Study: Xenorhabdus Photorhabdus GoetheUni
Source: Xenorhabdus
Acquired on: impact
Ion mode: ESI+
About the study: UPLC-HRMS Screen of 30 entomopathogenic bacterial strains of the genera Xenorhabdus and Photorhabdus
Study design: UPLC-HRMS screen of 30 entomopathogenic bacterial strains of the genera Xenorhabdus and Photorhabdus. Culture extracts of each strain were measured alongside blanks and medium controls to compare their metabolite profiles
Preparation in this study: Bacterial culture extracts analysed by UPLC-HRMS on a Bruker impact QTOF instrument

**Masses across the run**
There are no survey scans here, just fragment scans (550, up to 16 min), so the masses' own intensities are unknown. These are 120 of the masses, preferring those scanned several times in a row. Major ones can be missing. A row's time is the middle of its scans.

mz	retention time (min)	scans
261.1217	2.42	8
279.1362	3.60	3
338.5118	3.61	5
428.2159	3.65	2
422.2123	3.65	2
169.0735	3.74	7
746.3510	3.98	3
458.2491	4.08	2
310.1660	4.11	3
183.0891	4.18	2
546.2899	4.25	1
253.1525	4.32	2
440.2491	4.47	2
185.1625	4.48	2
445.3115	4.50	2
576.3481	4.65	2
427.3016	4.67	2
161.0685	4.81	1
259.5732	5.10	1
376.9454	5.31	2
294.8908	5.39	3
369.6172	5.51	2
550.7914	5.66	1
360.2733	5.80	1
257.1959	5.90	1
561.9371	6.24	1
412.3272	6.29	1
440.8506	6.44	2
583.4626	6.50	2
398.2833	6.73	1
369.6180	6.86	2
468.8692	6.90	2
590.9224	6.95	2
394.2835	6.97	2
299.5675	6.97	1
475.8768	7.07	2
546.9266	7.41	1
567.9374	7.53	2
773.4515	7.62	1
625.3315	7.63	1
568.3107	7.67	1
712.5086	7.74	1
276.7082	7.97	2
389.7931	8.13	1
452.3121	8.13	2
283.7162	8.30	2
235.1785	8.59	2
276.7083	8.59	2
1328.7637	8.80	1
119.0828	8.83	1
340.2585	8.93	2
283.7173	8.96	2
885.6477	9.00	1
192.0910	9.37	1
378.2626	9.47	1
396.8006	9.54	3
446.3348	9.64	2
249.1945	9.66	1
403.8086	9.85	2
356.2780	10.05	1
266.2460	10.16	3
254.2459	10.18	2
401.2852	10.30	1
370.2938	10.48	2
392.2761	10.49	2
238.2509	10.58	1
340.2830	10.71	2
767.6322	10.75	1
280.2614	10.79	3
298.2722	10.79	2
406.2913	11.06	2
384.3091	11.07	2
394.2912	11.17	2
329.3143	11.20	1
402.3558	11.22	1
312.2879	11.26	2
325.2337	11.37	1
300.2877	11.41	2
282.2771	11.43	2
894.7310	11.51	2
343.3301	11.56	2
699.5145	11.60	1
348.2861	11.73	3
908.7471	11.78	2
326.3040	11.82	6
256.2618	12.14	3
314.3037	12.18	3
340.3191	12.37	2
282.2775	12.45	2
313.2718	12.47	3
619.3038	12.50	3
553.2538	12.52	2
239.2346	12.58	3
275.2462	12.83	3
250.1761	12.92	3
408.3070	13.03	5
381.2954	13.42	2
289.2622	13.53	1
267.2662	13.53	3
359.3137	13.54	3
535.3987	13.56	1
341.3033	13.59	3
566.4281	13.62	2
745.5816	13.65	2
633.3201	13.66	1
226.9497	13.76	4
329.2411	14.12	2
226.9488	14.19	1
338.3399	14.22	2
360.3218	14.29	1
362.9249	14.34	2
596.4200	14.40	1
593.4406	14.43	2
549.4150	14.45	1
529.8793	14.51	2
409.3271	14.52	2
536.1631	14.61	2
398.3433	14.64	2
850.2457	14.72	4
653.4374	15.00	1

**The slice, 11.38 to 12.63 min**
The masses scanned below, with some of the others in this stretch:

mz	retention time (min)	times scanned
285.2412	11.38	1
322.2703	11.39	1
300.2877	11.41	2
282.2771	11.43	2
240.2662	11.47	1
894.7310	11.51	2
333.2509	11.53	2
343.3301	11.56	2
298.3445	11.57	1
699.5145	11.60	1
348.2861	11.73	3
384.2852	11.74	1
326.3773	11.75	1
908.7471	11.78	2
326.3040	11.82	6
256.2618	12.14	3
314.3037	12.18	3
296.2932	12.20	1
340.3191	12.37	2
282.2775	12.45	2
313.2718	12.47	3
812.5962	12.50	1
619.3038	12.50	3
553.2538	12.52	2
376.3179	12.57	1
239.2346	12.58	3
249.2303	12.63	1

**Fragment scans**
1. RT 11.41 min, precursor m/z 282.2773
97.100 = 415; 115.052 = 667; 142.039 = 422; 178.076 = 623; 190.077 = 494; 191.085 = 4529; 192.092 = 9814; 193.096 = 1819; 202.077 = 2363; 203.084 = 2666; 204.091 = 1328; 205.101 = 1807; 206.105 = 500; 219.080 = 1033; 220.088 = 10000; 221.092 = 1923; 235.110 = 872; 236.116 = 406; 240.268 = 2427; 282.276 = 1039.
Ion formula probably C18H36NO+. A better scan would help confirm this. Much of the strong signal is not assigned to this ion.

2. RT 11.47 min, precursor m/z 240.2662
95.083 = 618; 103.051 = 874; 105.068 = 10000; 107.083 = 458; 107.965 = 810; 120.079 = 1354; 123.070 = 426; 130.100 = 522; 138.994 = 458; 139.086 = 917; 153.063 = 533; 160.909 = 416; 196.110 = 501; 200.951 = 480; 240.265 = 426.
Tentative formulas, best first: C16H34N+ 0.27.

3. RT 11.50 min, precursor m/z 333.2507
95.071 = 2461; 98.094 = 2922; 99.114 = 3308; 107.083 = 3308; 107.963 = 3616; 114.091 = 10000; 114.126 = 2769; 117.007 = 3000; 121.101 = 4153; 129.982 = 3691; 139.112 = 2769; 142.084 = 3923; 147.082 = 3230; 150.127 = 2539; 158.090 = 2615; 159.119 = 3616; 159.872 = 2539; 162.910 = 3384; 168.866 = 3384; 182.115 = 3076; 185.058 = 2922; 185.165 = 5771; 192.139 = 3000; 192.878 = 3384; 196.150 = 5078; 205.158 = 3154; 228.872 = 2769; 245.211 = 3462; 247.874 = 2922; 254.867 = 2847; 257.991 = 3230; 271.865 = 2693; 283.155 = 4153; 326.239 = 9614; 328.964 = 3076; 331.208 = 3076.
By mass alone: 121.101 C9H13+, 114.126 C7H16N+, 99.114 C7H15+, 98.094 C6H12N+.

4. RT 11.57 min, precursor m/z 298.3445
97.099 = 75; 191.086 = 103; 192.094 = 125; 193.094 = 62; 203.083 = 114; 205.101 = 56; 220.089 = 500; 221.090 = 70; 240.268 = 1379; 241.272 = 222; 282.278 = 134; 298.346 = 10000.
Ion formula probably C20H44N+. A better scan would help confirm this.
Annotated peaks:
m/z 298.346 C20H44N+ (precursor)
m/z 240.268 C16H34N+
m/z 97.099 C7H13+

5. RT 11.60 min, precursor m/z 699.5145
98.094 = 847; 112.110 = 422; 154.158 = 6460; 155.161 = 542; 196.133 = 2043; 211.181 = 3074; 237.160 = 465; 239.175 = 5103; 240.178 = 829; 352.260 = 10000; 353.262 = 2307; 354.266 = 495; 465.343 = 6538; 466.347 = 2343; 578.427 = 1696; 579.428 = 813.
Likely formula C39H66N6O5 ([M+H]+, ion C39H67N6O5+). Likely class: Carboxylic acids and derivatives.
Annotated peaks:
m/z 237.160 C18H21+
m/z 211.181 C12H23N2O+
m/z 196.133 C11H18NO2+
m/z 154.158 C10H20N+
m/z 112.110 C7H14N+
m/z 98.094 C6H12N+

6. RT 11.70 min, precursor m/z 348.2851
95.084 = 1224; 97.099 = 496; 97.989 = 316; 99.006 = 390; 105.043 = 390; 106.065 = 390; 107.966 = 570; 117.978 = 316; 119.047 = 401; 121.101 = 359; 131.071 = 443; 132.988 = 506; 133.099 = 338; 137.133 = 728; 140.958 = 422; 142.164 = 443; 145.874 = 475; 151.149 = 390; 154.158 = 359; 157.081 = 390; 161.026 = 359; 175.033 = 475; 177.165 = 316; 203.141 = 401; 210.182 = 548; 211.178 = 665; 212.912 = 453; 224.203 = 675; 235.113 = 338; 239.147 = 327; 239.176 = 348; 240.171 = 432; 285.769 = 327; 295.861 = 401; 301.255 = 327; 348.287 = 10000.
Ion formula probably C22H38NO2+. A better scan would help confirm this.

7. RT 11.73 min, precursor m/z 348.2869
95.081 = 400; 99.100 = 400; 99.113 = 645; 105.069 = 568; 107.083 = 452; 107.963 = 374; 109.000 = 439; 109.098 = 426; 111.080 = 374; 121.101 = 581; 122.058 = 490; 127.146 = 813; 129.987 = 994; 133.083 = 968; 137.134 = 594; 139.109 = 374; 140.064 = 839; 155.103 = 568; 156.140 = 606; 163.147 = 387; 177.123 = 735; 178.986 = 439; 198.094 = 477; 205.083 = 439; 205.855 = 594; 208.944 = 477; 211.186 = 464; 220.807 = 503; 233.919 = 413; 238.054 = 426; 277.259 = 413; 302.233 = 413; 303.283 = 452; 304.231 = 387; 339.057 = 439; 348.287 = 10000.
Ion formula probably C22H38NO2+. A better scan would help confirm this.

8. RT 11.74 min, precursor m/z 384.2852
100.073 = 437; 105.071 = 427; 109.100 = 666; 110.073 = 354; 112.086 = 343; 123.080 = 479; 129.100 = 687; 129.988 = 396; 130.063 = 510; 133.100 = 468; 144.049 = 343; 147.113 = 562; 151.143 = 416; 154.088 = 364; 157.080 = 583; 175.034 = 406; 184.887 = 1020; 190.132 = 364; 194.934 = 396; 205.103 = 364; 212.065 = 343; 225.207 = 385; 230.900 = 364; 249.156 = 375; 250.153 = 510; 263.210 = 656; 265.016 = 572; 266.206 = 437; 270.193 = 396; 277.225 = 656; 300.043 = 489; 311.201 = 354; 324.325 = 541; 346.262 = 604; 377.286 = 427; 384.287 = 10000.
Ion formula C23H39NNaO2+; adduct and structure open. Another ion of the same compound would help confirm this.

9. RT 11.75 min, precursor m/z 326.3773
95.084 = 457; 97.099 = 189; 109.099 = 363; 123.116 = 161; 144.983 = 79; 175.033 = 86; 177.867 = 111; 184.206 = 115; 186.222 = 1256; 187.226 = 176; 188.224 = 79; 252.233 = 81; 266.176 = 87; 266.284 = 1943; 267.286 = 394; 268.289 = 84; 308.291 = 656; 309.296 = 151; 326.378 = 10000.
Ion formula C22H48N+; adduct and structure open.

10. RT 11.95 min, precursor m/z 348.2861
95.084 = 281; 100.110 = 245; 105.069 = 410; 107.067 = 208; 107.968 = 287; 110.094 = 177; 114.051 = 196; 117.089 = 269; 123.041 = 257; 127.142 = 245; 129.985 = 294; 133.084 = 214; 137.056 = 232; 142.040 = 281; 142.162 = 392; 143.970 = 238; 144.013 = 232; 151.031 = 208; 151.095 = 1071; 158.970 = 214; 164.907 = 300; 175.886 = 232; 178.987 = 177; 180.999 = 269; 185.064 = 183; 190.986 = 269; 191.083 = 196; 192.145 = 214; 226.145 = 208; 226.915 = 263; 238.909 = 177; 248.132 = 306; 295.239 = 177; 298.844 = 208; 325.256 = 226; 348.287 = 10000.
Ion formula probably C20H39NNaO2+. Another ion of the same compound would help confirm this.

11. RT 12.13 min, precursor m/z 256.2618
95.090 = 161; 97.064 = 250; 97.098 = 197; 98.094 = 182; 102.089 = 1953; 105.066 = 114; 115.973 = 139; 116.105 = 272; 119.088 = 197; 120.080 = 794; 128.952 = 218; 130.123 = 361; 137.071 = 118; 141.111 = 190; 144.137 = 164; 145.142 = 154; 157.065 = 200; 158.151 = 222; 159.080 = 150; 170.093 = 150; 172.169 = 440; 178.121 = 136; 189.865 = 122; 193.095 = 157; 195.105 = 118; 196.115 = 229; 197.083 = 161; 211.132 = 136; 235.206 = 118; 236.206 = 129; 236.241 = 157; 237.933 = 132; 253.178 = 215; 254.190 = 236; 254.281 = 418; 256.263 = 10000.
Ion formula probably C16H34NO+. Likely class: Fatty Acyls.
Annotated peaks:
m/z 256.263 C16H34NO+ (precursor)
m/z 172.169 C10H22NO+
m/z 158.151 C9H20NO+
m/z 144.137 C8H18NO+
m/z 130.123 C7H16NO+
m/z 116.105 C6H14NO+
m/z 102.089 C5H12NO+
m/z 98.094 C6H12N+
m/z 97.064 C6H9O+
Candidates for C16H33NO [M+H]+, with the chance of each:
N,N-dimethyltetradecanamide, CCCCCCCCCCCCCC(=O)N(C)C, p=6%
N-(9-methyldecyl)pentanamide, CCCCC(=O)NCCCCCCCCC(C)C, p=5%
not listed, p=89%

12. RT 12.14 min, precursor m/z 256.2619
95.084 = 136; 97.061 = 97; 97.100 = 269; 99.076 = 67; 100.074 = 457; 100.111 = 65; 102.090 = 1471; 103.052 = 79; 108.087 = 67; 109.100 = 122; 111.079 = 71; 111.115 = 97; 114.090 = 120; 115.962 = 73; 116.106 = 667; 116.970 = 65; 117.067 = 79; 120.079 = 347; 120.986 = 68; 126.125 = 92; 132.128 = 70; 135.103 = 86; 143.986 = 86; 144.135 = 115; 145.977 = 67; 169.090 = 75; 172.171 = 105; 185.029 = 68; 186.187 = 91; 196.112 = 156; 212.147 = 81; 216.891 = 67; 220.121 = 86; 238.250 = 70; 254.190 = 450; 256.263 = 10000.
Likely formula C16H33NO ([M+H]+, ion C16H34NO+). Likely class: Fatty Acyls.
Annotated peaks:
m/z 256.263 C16H34NO+ (precursor)
m/z 238.250 C16H32N+
m/z 126.125 C8H16N+
m/z 116.106 C6H14NO+
m/z 114.090 C6H12NO+
m/z 111.115 C8H15+
m/z 111.079 C7H11O+
m/z 109.100 C8H13+
m/z 102.090 C5H12NO+
m/z 100.111 C6H14N+
m/z 100.074 C5H10NO+
m/z 97.100 C7H13+
m/z 95.084 C7H11+
Candidates for C16H33NO [M+H]+, with the chance of each:
Palmitamide, CCCCCCCCCCCCCCCC(N)=O, p=10%
N,N-dimethyltetradecanamide, CCCCCCCCCCCCCC(=O)N(C)C, p=5%
N-methylpentadecanamide, CCCCCCCCCCCCCCC(=O)NC, p=4%
not listed, p=81%

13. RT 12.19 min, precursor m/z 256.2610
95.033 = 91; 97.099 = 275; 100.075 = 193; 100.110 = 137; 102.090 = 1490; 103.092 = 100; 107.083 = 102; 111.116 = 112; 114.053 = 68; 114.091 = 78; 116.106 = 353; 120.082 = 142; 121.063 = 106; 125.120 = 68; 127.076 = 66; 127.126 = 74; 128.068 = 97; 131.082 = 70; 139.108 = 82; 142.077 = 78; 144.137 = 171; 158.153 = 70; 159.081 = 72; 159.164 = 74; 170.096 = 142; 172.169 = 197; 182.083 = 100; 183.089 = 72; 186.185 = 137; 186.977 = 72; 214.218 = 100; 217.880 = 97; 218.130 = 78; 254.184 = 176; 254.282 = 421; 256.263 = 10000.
Ion formula probably C16H34NO+.
Annotated peaks:
m/z 256.263 C16H34NO+ (precursor)
m/z 186.185 C11H24NO+
m/z 172.169 C10H22NO+
m/z 158.153 C9H20NO+
m/z 144.137 C8H18NO+
m/z 116.106 C6H14NO+
m/z 114.091 C6H12NO+
m/z 111.116 C8H15+
m/z 107.083 C8H11+
m/z 102.090 C5H12NO+
m/z 100.110 C6H14N+
m/z 100.075 C5H10NO+
m/z 97.099 C7H13+
Candidates for C16H33NO [M+H]+, with the chance of each:
N,N-dimethyltetradecanamide, CCCCCCCCCCCCCC(=O)N(C)C, p=14%
N-(9-methyldecyl)pentanamide, CCCCC(=O)NCCCCCCCCC(C)C, p=6%
not listed, p=80%

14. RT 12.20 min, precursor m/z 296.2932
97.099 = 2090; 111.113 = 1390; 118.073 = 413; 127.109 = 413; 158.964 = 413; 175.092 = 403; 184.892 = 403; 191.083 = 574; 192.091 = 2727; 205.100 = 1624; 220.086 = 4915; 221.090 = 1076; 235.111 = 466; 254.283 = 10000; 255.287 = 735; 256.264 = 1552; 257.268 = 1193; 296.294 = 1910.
Likely formula C19H37NO ([M+H]+, ion C19H38NO+).
Annotated peaks:
m/z 296.294 C19H38NO+ (precursor)
m/z 256.264 C16H34NO+
m/z 254.283 C17H36N+
m/z 127.109 C8H15O+
m/z 97.099 C7H13+
Candidates for C19H37NO [M+H]+, with the chance of each:
CCCCCCCCC=CCCCCCCCNC(C)=O (in silico), p=17%
not listed, p=83%

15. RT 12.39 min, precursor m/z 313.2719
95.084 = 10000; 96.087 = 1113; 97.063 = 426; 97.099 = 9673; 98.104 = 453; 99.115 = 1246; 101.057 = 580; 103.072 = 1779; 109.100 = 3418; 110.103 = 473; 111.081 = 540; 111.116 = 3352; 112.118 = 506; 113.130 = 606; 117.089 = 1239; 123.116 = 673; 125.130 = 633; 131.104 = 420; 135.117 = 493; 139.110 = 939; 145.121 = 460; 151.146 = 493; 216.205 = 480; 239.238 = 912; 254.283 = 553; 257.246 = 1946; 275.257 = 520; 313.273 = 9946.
Probably MG 16:0, C19H38O4, as [M+H-H2O]+.
Annotated peaks:
m/z 313.273 C19H37O3+ (precursor)
m/z 275.257 C16H35O3+
m/z 257.246 C16H33O2+
m/z 151.146 C11H19+
m/z 145.121 C8H17O2+
m/z 139.110 C9H15O+
m/z 135.117 C10H15+
m/z 131.104 C7H15O2+
m/z 125.130 C9H17+
m/z 123.116 C9H15+
m/z 117.089 C6H13O2+
m/z 113.130 C8H17+
m/z 111.116 C8H15+
m/z 111.081 C7H11O+
m/z 109.100 C8H13+
m/z 99.115 C7H15+
m/z 97.099 C7H13+
m/z 97.063 C6H9O+
m/z 95.084 C7H11+

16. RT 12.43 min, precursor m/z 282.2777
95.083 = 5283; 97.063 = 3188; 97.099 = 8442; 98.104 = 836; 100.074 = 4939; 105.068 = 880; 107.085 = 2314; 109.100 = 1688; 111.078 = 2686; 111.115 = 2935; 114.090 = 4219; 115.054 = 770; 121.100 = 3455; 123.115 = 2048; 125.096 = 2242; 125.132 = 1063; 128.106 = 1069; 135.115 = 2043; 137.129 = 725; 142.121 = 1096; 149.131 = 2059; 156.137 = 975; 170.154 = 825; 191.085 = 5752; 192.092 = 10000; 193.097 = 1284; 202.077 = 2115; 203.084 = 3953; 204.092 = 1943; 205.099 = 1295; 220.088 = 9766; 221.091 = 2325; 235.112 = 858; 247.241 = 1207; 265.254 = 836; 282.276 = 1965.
Ion formula C18H36NO+; adduct and structure open.
Annotated peaks:
m/z 282.276 C18H36NO+ (precursor)
m/z 247.241 C18H31+
m/z 170.154 C10H20NO+
m/z 156.137 C9H18NO+
m/z 149.131 C11H17+
m/z 142.121 C8H16NO+
m/z 135.115 C10H15+
m/z 128.106 C7H14NO+
m/z 125.132 C9H17+
m/z 125.096 C8H13O+
m/z 123.115 C9H15+
m/z 121.100 C9H13+
m/z 114.090 C6H12NO+
m/z 111.115 C8H15+
m/z 111.078 C7H11O+
m/z 109.100 C8H13+
m/z 107.085 C8H11+
m/z 105.068 C8H9+
m/z 100.074 C5H10NO+
m/z 97.099 C7H13+
m/z 97.063 C6H9O+
m/z 95.083 C7H11+

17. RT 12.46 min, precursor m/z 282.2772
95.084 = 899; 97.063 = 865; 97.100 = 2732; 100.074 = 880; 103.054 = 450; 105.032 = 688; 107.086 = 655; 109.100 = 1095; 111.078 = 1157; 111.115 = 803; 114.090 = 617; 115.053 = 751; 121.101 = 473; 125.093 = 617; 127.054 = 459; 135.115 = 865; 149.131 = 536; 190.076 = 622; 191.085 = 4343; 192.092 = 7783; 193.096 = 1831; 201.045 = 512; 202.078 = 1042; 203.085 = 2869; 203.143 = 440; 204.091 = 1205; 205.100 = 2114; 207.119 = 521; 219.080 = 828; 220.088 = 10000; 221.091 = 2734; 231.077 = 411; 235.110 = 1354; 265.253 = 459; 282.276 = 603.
Ion formula C18H36NO+; adduct and structure open. Much of the strong signal is not assigned to this ion.

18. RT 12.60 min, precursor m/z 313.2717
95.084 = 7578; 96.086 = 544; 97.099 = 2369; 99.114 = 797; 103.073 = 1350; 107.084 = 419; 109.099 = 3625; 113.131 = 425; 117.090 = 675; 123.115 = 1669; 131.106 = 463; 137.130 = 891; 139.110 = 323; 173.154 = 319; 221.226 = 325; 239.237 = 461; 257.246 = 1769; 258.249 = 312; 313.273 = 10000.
Probably MG 16:0, C19H38O4, as [M+H-H2O]+.
Annotated peaks:
m/z 313.273 C19H37O3+ (precursor)
m/z 257.246 C16H33O2+
m/z 239.237 C16H31O+
m/z 221.226 C16H29+
m/z 139.110 C9H15O+
m/z 137.130 C10H17+
m/z 131.106 C7H15O2+
m/z 123.115 C9H15+
m/z 117.090 C6H13O2+
m/z 113.131 C8H17+
m/z 109.099 C8H13+
m/z 107.084 C8H11+
m/z 103.073 C5H11O2+
m/z 99.114 C7H15+
m/z 97.099 C7H13+
m/z 95.084 C7H11+

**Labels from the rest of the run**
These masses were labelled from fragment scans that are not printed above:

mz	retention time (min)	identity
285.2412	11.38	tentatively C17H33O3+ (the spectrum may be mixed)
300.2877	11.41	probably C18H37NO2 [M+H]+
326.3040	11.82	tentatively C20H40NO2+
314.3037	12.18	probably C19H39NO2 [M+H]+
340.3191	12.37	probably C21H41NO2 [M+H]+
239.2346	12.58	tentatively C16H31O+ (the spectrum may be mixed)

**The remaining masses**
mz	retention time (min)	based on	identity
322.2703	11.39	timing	probably [M+Na]+ of the molecule that gives 300.2877 (C18H37NO2)
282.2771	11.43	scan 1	tentatively C18H36NO+ (the spectrum may be mixed)
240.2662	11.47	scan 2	unknown
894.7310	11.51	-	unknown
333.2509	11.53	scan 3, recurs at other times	unknown (perhaps background, or a peak's tail)
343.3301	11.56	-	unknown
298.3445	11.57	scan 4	tentatively C20H44N+
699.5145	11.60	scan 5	probably C39H66N6O5 [M+H]+
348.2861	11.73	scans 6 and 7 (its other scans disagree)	tentatively C22H38NO2+
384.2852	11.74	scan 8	probably C23H39NNaO2+
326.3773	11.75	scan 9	probably C22H48N+
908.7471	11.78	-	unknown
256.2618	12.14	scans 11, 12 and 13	probably C16H33NO [M+H]+
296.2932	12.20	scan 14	probably C19H37NO [M+H]+
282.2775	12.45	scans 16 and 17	C18H36NO+
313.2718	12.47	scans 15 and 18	likely MG 16:0, C19H38O4 [M+H-H2O]+
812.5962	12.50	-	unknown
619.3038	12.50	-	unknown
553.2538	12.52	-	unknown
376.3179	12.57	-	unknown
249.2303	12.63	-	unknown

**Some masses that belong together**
- At 11.41 min, 2 masses probably come from one molecule, C18H37NO2: 300.2877 [M+H]+ and 322.2703 [M+Na]+.